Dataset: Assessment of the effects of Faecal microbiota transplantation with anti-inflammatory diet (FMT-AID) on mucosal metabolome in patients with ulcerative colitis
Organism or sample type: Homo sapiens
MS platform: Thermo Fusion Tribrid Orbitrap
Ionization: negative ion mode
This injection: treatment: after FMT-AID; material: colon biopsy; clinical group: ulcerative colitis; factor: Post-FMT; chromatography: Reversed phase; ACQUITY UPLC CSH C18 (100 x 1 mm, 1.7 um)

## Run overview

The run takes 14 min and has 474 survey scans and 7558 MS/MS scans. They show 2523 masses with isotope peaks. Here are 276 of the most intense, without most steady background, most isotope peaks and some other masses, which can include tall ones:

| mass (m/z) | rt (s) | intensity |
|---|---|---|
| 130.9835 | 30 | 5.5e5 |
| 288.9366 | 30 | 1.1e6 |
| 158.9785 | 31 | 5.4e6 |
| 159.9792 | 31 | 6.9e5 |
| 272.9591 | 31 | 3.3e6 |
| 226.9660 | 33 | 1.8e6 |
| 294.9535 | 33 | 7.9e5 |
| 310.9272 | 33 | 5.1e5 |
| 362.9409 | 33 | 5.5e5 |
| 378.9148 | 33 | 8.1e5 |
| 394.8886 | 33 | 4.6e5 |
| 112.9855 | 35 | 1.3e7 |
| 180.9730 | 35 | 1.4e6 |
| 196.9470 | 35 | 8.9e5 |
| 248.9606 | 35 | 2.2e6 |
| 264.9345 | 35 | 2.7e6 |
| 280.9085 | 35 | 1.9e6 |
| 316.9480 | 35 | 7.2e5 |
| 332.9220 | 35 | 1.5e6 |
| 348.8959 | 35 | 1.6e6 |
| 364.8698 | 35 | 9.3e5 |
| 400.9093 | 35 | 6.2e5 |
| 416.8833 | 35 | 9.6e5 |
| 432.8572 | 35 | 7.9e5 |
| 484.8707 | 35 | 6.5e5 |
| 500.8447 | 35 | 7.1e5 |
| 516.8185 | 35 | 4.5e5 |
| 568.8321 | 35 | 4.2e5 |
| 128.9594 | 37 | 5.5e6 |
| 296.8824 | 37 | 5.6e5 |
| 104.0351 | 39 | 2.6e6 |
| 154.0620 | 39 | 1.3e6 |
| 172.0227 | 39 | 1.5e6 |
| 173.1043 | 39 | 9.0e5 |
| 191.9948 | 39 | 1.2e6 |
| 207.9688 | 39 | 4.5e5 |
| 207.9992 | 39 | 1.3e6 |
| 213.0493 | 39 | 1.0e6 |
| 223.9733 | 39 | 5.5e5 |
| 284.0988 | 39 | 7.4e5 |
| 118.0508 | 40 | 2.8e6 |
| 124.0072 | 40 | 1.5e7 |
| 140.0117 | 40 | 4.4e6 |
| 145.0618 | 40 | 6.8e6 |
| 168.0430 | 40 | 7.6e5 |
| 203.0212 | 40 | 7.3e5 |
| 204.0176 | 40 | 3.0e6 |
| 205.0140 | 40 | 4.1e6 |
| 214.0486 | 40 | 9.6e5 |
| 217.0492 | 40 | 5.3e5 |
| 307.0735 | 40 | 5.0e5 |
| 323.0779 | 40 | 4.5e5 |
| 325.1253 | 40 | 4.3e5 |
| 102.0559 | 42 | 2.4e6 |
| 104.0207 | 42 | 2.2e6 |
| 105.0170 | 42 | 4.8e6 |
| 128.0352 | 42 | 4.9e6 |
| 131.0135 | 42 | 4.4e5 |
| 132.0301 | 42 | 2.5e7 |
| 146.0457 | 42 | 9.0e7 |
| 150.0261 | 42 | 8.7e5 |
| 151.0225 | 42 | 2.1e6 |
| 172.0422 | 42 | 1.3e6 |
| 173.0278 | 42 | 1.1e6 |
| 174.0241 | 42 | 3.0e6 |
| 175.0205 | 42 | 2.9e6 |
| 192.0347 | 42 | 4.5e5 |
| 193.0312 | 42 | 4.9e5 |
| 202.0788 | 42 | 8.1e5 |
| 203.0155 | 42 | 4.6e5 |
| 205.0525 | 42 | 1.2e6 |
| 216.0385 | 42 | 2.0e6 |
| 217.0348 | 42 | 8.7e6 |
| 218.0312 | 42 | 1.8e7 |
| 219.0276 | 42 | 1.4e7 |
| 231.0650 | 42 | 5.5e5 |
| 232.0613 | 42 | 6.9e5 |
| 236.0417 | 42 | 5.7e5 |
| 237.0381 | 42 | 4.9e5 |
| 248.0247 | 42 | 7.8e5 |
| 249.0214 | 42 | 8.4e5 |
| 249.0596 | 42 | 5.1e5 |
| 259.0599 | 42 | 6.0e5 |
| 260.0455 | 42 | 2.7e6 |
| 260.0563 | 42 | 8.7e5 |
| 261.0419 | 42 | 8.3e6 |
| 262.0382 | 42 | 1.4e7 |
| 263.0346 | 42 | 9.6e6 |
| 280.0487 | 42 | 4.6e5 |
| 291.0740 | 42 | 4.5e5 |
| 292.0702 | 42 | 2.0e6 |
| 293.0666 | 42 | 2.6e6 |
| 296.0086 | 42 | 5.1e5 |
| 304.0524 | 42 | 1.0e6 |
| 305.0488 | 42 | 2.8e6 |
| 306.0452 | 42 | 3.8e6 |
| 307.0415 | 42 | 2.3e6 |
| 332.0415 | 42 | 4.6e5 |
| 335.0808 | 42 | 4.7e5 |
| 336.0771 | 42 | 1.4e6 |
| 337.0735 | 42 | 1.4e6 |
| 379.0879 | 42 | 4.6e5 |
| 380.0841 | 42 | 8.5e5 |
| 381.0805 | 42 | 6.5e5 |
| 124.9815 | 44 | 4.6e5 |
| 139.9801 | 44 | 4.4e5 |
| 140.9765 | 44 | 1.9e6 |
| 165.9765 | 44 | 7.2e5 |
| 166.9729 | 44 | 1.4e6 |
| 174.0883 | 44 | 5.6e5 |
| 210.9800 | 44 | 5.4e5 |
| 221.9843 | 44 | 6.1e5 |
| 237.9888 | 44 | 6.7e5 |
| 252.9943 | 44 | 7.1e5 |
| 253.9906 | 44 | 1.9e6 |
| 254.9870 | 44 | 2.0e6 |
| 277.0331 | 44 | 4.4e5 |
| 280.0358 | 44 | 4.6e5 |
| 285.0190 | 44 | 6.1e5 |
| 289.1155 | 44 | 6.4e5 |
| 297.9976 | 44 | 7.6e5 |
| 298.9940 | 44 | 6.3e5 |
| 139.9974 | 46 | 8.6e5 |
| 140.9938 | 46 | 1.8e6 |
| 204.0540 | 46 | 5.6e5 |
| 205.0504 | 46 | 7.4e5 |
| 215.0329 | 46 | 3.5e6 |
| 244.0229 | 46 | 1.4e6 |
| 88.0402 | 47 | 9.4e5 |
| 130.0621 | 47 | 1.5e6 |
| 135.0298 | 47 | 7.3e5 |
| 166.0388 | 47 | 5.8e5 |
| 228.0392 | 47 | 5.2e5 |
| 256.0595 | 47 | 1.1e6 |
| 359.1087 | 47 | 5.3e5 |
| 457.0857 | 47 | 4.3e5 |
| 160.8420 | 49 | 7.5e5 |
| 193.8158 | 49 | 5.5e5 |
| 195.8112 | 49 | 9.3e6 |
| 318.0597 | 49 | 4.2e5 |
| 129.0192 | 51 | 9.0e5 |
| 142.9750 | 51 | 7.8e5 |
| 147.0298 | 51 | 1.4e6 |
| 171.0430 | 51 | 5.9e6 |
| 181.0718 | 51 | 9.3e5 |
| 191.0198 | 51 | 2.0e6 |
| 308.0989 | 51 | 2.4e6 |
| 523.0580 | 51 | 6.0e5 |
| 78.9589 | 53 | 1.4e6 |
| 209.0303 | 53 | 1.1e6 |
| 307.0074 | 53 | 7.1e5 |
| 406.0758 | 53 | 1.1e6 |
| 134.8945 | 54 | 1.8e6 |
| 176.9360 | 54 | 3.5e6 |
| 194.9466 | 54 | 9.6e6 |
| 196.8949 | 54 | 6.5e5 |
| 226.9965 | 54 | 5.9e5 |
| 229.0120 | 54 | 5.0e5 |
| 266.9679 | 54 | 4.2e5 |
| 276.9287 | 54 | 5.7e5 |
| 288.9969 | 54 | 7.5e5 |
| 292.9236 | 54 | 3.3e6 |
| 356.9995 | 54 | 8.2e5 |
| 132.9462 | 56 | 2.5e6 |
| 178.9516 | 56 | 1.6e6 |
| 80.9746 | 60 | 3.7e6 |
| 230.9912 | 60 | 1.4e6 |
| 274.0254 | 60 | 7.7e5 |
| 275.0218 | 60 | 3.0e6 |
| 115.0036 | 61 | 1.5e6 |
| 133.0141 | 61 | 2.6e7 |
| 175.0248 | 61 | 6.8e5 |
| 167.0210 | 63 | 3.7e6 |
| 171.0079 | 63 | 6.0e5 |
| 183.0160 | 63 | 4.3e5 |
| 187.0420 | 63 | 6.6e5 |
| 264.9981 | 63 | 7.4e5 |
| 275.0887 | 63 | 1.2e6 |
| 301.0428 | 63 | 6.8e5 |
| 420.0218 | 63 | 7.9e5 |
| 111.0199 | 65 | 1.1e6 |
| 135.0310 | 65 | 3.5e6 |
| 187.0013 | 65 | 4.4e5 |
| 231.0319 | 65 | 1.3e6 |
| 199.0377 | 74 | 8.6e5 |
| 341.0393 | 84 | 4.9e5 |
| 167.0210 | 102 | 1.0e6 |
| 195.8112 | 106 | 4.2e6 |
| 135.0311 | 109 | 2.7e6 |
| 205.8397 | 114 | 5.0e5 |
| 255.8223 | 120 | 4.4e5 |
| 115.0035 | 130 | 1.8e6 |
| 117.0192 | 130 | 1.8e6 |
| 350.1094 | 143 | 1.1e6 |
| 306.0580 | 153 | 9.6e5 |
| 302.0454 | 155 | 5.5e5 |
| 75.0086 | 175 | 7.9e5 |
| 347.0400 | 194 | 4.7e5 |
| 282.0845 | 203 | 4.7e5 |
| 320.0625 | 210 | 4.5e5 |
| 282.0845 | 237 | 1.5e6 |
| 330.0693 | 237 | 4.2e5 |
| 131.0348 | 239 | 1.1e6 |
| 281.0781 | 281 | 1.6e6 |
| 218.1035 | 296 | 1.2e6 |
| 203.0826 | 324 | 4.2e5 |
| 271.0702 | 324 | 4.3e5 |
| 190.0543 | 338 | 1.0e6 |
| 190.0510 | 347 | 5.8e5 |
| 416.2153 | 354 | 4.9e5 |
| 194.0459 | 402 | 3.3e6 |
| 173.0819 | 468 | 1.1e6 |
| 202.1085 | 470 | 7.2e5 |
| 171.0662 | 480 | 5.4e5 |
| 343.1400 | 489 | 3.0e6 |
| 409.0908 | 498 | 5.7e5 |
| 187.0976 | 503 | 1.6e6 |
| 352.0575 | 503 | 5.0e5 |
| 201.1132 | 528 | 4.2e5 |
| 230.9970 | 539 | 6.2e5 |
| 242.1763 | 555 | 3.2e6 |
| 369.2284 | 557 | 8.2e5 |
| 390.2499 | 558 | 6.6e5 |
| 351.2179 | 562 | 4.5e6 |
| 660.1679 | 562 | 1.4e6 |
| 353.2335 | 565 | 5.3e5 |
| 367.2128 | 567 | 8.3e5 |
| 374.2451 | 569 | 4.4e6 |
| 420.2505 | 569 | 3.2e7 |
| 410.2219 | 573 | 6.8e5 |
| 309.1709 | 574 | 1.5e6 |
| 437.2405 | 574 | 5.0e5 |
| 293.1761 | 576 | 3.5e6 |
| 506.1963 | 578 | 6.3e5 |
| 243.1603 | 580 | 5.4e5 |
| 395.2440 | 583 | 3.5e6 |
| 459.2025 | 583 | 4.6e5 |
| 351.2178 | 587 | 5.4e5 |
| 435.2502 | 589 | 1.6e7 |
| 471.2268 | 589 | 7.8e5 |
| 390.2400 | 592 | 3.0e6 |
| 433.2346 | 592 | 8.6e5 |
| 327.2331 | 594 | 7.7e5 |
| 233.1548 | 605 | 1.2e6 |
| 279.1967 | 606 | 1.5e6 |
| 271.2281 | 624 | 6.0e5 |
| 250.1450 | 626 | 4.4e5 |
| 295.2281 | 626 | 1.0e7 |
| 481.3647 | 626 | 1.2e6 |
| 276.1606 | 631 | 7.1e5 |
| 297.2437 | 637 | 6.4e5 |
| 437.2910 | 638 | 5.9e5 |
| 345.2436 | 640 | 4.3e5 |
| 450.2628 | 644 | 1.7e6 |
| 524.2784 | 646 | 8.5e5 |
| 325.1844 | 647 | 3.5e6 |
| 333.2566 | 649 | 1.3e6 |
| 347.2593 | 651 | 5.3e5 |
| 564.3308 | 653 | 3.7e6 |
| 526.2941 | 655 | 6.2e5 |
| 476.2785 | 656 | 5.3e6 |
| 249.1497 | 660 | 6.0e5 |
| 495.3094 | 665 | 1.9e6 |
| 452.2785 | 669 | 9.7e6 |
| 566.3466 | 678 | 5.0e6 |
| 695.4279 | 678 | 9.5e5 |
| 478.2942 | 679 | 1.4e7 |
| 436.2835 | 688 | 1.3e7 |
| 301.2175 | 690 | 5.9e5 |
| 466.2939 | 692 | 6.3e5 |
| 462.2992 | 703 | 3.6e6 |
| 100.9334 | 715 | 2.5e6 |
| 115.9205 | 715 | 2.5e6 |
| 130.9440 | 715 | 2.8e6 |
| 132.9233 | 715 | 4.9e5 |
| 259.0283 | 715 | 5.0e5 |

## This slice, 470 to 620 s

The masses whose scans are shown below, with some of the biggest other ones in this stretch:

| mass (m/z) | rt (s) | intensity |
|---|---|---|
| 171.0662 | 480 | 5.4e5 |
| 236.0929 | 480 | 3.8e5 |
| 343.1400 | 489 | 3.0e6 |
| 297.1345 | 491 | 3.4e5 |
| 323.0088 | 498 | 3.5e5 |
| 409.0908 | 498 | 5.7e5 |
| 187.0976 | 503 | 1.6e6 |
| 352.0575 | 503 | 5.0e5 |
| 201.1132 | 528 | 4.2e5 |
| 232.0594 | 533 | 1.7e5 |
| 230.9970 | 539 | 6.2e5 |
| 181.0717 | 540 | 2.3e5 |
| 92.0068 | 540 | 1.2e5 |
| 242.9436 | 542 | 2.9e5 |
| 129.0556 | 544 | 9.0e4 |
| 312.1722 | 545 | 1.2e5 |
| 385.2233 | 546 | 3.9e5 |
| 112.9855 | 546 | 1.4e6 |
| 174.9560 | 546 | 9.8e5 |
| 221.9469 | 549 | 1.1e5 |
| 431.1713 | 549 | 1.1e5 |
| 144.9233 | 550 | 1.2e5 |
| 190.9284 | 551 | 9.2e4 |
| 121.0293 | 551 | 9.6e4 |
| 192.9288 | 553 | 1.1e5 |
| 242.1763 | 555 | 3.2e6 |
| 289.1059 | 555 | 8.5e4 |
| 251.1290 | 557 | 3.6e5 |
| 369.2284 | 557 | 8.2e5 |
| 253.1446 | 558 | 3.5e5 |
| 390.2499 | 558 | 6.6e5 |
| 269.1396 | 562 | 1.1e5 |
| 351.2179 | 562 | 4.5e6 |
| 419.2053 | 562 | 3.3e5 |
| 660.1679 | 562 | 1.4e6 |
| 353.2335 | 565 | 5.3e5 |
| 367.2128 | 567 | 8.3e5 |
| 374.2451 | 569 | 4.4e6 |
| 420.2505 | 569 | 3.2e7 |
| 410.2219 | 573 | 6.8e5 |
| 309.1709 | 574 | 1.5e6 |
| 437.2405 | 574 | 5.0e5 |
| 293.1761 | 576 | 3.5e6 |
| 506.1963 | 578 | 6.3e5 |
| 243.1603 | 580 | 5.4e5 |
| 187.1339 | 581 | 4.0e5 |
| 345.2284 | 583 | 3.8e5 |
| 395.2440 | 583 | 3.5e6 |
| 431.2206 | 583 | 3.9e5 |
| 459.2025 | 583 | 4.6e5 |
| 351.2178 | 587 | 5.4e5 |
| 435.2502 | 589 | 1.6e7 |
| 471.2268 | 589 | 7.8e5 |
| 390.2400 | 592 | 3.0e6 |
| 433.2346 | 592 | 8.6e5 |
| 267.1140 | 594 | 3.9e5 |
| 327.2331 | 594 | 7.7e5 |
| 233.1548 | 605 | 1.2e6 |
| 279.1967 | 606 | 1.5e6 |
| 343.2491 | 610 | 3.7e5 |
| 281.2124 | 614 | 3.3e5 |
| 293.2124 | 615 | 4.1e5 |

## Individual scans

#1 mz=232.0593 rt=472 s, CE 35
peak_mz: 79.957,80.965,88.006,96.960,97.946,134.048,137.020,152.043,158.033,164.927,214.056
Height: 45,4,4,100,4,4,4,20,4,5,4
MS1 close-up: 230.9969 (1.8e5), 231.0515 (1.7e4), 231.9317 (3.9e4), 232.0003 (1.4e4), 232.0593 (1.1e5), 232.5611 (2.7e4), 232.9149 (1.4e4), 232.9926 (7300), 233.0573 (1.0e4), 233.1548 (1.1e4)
Reads as inorganic or metal-containing ion.

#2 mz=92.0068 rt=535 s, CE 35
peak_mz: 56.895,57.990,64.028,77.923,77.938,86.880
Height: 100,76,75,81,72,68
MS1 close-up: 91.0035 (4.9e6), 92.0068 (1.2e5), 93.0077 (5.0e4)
Reads as inorganic or metal-containing ion.

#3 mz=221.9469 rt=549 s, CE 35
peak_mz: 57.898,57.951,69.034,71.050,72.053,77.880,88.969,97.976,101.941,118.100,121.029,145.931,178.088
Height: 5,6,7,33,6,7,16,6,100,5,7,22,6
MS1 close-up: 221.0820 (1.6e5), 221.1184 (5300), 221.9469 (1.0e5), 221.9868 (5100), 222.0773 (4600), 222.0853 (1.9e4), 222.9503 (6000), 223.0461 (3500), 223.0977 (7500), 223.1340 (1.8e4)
Reads as inorganic or metal-containing ion.

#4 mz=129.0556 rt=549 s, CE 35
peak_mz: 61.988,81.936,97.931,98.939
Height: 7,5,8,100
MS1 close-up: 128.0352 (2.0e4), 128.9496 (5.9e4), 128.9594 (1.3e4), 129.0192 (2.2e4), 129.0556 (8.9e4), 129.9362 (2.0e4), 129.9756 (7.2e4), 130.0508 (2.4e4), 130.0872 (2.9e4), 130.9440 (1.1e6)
Ion formula probably C6H9O3-. A better scan would help confirm this. Some main peaks are unassigned, so the spectrum may be mixed. The spectrum may be mixed.

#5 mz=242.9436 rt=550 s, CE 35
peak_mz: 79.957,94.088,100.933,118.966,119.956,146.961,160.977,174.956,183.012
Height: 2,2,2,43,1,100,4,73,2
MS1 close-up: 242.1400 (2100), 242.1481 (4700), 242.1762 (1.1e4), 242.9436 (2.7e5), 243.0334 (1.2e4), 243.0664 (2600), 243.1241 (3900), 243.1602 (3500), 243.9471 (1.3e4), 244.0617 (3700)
Reads as inorganic or metal-containing ion. A better scan would help confirm this.

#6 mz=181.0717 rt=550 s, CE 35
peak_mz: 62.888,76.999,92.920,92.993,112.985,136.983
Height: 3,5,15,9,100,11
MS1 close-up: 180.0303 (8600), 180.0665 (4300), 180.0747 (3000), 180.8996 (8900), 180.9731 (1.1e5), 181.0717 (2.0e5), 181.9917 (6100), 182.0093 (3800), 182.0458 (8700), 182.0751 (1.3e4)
Ion formula probably C6H13O6-. Some main peaks are unassigned, so the spectrum may be mixed.

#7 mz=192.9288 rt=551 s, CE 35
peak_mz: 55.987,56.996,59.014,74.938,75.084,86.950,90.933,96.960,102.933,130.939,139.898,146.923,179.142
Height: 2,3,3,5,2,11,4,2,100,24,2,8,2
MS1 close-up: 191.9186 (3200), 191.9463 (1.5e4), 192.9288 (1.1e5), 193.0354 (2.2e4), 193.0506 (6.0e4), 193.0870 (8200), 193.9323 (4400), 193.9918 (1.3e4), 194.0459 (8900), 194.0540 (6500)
Reads as inorganic or metal-containing ion.

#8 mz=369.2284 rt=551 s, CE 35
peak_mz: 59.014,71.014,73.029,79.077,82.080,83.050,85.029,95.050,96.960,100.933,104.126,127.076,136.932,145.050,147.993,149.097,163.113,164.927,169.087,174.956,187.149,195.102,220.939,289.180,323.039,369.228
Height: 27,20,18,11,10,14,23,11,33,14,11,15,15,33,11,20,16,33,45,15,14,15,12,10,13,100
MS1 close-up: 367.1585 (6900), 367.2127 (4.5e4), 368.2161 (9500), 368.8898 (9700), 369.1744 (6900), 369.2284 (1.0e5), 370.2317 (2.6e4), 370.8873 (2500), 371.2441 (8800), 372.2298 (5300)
Ion C20H33O6-, likely [M-H]- of C20H34O6; structure open.
Assigned peaks: 369.228 C20H33O6- (precursor) | 289.180 C18H25O3- | 195.102 C11H15O3- | 187.149 C14H19- | 169.087 C9H13O3- | 163.113 C11H15O- | 149.097 C10H13O- | 145.050 C6H9O4- | 127.076 C7H11O2- | 95.050 C6H7O- | 85.029 C4H5O2- | 83.050 C5H7O- | 73.029 C3H5O2- | 71.014 C3H3O2- | 59.014 C2H3O2-

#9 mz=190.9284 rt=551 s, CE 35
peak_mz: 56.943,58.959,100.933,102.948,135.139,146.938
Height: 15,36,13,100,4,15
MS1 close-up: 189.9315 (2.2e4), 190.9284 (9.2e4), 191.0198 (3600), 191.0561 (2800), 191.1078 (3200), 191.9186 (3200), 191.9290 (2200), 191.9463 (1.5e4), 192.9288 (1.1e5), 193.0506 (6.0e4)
Reads as inorganic or metal-containing ion.

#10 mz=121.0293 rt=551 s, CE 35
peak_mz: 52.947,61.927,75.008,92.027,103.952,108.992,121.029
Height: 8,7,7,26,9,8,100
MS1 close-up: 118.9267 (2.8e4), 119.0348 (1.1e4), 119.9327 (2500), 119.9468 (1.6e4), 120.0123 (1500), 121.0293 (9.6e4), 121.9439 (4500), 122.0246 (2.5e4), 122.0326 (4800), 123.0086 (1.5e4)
Ion formula C7H5O2-; adduct and structure open. A better scan would help confirm this.

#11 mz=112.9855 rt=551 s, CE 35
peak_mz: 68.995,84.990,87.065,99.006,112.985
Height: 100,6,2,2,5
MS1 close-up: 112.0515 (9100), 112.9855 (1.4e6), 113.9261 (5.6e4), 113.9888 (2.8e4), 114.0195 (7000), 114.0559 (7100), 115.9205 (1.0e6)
[M-H]- of C2HF3O2, probably Trifluoroacetic acid, O=C(O)C(F)(F)F.
Assigned peaks: 112.985 C2F3O2- (precursor) | 84.990 CF3O- | 68.995 CF3-
Structure candidates for C2HF3O2 [M-H]-, most likely first: 0.81 Trifluoroacetic acid, O=C(O)C(F)(F)F | 0.19 none of these

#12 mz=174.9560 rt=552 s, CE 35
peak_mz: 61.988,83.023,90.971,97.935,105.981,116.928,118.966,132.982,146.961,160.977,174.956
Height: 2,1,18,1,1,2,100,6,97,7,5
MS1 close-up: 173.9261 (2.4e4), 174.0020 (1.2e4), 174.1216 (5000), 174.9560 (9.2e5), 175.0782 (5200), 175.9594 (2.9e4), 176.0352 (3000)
Probably not a sample metabolite as such: calcium adduct ion, CaC3H3O6-.

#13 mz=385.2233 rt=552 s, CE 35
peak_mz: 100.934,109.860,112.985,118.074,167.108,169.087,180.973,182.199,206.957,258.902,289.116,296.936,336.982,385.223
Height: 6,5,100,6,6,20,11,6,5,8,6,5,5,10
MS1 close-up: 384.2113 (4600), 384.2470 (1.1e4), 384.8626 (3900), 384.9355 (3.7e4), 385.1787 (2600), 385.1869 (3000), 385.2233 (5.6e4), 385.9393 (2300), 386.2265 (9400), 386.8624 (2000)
Ion formula probably C20H33O7-. A better scan would help confirm this. Some main peaks are unassigned, so the spectrum may be mixed.

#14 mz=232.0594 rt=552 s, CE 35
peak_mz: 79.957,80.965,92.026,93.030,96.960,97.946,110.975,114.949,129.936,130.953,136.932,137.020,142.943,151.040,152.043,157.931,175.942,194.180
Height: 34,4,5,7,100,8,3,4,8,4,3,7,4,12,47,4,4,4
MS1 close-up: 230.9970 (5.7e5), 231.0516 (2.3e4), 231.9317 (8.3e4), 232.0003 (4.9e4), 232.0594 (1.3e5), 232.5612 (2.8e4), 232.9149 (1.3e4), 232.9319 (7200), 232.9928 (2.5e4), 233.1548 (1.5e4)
Reads as inorganic or metal-containing ion. A better scan would help confirm this. The spectrum may be mixed.

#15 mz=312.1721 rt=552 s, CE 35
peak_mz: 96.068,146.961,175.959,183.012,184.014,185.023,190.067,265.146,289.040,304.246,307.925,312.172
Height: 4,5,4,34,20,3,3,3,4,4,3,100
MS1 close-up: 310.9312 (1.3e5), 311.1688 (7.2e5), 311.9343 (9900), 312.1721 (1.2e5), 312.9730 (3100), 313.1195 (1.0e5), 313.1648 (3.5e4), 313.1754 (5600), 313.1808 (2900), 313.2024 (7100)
Ion formula C17H27O3S-; adduct and structure open. What was isolated is the M+1 isotope of that ion.

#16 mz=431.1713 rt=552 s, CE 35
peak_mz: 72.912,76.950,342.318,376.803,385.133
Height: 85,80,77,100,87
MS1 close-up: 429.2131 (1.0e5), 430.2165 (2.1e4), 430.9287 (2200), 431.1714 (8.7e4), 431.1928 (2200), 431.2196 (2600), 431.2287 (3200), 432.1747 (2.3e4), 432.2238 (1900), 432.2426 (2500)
Ion formula probably C23H27O8-. A better scan would help confirm this. Some main peaks are unassigned, so the spectrum may be mixed.

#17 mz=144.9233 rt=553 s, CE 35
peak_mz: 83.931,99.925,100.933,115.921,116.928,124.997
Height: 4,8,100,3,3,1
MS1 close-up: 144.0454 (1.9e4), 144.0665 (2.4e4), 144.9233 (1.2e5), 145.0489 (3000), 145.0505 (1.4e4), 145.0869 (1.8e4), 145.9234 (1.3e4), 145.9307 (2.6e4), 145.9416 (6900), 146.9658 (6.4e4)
Reads as inorganic or metal-containing ion.

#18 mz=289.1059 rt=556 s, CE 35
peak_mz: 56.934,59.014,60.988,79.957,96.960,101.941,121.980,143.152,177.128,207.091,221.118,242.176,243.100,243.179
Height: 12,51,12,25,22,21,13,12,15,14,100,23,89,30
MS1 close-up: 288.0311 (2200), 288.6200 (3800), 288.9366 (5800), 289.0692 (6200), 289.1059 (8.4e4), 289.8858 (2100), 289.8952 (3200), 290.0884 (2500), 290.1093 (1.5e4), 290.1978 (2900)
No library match. Formula: undetermined. Precursor loses CH2O2 to 243.100.

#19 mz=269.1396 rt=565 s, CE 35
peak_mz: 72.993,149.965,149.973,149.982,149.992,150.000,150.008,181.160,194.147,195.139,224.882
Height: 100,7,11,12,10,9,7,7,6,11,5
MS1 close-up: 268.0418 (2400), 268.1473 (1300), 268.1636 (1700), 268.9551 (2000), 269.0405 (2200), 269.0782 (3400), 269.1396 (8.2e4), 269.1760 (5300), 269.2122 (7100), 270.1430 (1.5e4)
Ion formula C14H21O5-; adduct and structure open. A better scan would help confirm this.
Assigned peaks: 195.139 C12H19O2- | 181.160 C12H21O- | 72.993 C2HO3-

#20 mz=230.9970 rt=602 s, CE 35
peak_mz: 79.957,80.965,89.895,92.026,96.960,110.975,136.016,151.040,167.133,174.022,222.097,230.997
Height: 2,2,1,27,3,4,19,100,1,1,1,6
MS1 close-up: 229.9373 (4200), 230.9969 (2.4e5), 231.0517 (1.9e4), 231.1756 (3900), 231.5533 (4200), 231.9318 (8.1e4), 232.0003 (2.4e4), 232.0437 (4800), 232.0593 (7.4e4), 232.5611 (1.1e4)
Ion C8H7O6S-, likely [M-H]- of C8H8O6S; structure open.
Assigned peaks: 230.997 C8H7O6S- (precursor) | 151.040 C8H7O3- | 136.016 C7H4O3-• | 92.026 C6H4O-•
Structure candidates for C8H8O6S [M-H]-, most likely first: 0.49 methyl-4-hydroxybenzoate O-sulfate, COC(=O)c1ccc(OS(=O)(=O)O)cc1 | 0.04 Vanillin-4-sulfate, COc1cc(C=O)ccc1OS(=O)(=O)O | 0.03 COC(=O)c1cccc(OS(=O)(=O)O)c1 (in silico) | 0.44 none of these

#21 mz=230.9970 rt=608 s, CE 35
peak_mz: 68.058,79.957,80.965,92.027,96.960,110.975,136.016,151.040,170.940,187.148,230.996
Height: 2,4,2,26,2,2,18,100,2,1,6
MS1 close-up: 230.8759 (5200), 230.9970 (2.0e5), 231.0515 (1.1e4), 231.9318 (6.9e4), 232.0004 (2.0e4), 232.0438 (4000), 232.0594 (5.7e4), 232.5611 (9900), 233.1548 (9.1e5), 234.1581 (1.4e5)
Ion C8H7O6S-, likely [M-H]- of C8H8O6S; structure open.
Assigned peaks: 230.996 C8H7O6S- (precursor) | 151.040 C8H7O3- | 136.016 C7H4O3-• | 92.027 C6H4O-•
Structure candidates for C8H8O6S [M-H]-, most likely first: 0.49 methyl-4-hydroxybenzoate O-sulfate, COC(=O)c1ccc(OS(=O)(=O)O)cc1 | 0.04 Vanillin-4-sulfate, COc1cc(C=O)ccc1OS(=O)(=O)O | 0.03 COC(=O)c1cccc(OS(=O)(=O)O)c1 (in silico) | 0.44 none of these

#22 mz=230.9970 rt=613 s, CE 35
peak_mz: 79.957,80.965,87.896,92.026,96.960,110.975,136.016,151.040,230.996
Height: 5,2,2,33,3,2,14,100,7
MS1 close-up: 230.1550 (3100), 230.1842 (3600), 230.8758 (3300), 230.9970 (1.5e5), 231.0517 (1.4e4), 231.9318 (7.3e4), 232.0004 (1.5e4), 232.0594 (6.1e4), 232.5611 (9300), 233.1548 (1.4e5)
Ion C8H7O6S-, likely [M-H]- of C8H8O6S; structure open.
Assigned peaks: 230.996 C8H7O6S- (precursor) | 151.040 C8H7O3- | 136.016 C7H4O3-• | 92.026 C6H4O-•
Structure candidates for C8H8O6S [M-H]-, most likely first: 0.49 methyl-4-hydroxybenzoate O-sulfate, COC(=O)c1ccc(OS(=O)(=O)O)cc1 | 0.04 Vanillin-4-sulfate, COc1cc(C=O)ccc1OS(=O)(=O)O | 0.03 COC(=O)c1cccc(OS(=O)(=O)O)c1 (in silico) | 0.44 none of these

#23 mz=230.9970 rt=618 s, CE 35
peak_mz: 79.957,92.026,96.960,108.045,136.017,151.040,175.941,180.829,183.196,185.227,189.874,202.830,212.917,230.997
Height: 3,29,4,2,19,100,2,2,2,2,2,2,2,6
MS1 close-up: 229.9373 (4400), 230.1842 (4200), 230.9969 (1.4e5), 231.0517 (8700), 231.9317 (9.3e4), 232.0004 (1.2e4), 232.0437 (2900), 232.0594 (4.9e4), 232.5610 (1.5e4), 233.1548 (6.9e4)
Ion C8H7O6S-, likely [M-H]- of C8H8O6S; structure open.
Assigned peaks: 230.997 C8H7O6S- (precursor) | 151.040 C8H7O3- | 136.017 C7H4O3-• | 92.026 C6H4O-•
Structure candidates for C8H8O6S [M-H]-, most likely first: 0.49 methyl-4-hydroxybenzoate O-sulfate, COC(=O)c1ccc(OS(=O)(=O)O)cc1 | 0.04 Vanillin-4-sulfate, COc1cc(C=O)ccc1OS(=O)(=O)O | 0.03 COC(=O)c1cccc(OS(=O)(=O)O)c1 (in silico) | 0.44 none of these

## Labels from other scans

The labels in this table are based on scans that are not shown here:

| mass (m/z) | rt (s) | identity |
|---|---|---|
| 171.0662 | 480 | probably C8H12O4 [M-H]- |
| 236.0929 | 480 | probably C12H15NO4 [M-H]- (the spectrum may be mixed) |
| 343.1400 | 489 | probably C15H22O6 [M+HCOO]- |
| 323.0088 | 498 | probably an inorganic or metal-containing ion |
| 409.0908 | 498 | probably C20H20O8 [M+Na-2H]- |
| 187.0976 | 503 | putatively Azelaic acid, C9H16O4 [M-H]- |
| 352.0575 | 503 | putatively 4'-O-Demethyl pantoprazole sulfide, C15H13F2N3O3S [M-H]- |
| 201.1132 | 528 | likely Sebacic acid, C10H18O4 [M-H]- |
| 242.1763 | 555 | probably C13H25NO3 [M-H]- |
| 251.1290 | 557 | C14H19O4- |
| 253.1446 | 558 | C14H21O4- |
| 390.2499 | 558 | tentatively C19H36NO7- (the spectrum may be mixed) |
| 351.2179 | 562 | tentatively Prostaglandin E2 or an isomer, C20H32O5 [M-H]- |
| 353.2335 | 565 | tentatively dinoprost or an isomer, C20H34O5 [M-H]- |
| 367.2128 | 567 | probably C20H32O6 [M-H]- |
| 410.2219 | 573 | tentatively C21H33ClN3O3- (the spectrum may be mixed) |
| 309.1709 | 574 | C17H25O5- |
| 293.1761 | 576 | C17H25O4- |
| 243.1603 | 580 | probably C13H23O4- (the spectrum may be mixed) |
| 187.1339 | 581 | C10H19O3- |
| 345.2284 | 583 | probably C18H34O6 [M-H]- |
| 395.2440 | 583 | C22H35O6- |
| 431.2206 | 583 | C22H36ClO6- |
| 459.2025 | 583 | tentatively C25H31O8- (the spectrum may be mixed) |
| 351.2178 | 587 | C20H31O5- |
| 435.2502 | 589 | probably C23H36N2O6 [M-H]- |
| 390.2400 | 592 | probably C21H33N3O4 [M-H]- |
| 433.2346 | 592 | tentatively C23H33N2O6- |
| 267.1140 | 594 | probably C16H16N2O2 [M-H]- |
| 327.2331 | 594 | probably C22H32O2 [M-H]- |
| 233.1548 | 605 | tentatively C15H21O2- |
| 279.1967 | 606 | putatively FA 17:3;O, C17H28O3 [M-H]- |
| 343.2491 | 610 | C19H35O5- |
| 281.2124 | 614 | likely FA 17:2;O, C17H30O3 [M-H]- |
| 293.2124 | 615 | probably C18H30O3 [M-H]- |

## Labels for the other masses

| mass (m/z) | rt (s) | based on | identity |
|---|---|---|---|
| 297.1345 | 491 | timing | probably [M-H]- of the molecule that gives 343.1400 (C15H22O6) |
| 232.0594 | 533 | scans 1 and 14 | probably an inorganic or metal-containing ion |
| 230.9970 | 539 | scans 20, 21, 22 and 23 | probably C8H8O6S [M-H]- |
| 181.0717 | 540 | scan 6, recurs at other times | tentatively C6H13O6- (the spectrum may be mixed) (perhaps background, or a peak's tail) |
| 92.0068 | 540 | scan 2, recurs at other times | probably an inorganic or metal-containing ion (perhaps background, or a peak's tail) |
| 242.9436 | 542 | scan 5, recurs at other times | probably an inorganic or metal-containing ion (perhaps background, or a peak's tail) |
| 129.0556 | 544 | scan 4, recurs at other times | tentatively C6H9O3- (the spectrum may be mixed) (perhaps background, or a peak's tail) |
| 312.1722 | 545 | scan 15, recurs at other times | perhaps an isotope peak of C17H27O3S- (perhaps background, or a peak's tail) |
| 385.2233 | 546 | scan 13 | tentatively C20H33O7- (the spectrum may be mixed) |
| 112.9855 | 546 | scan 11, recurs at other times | likely Trifluoroacetic acid, C2HF3O2 [M-H]-, usually a lab contaminant (perhaps background, or a peak's tail) |
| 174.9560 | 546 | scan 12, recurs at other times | probably a calcium adduct ion (perhaps background, or a peak's tail) |
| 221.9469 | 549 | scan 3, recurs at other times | probably an inorganic or metal-containing ion (perhaps background, or a peak's tail) |
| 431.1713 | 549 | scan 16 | tentatively C23H27O8- (the spectrum may be mixed) |
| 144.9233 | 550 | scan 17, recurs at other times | probably an inorganic or metal-containing ion (perhaps background, or a peak's tail) |
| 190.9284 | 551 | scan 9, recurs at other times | probably an inorganic or metal-containing ion (perhaps background, or a peak's tail) |
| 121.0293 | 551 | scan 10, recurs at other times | probably C7H5O2- (perhaps background, or a peak's tail) |
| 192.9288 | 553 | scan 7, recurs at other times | probably an inorganic or metal-containing ion (perhaps background, or a peak's tail) |
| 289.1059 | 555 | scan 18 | unlabelled |
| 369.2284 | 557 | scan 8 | probably C20H34O6 [M-H]- |
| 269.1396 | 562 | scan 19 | probably C14H21O5- |
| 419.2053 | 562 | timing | probably [M-H+HCOONa]- of the molecule that gives 351.2179 (tentatively Prostaglandin E2 or an isomer) |
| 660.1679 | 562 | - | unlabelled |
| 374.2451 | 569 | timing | probably [M-H]- of the molecule that gives 410.2219 (tentatively C21H33N3O3) |
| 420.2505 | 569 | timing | probably [M+HCOO]- of the molecule that gives 410.2219 (tentatively C21H33N3O3) |
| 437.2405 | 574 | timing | probably [M+NO3]- of the molecule that gives 410.2219 (tentatively C21H33N3O3) |
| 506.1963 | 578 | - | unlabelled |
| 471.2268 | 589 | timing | probably [M+Cl]- of the molecule that gives 435.2502 (C23H36N2O6) |

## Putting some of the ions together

- At 489 s, 2 masses probably come from one molecule, C15H22O6: 343.1400 [M+HCOO]- and 297.1345 [M-H]-.
- At 562 s, 2 masses probably come from one molecule, tentatively Prostaglandin E2 or an isomer (C20H32O5): 351.2179 [M-H]- and 419.2053 [M-H+HCOONa]-.
- At 573 s, 4 masses probably come from one molecule, C21H33N3O3: 410.2219 [M+Cl]-, 374.2451 [M-H]-, 420.2505 [M+HCOO]- and 437.2405 [M+NO3]-.
- At 589 s, 2 masses probably come from one molecule, C23H36N2O6: 435.2502 [M-H]- and 471.2268 [M+Cl]-.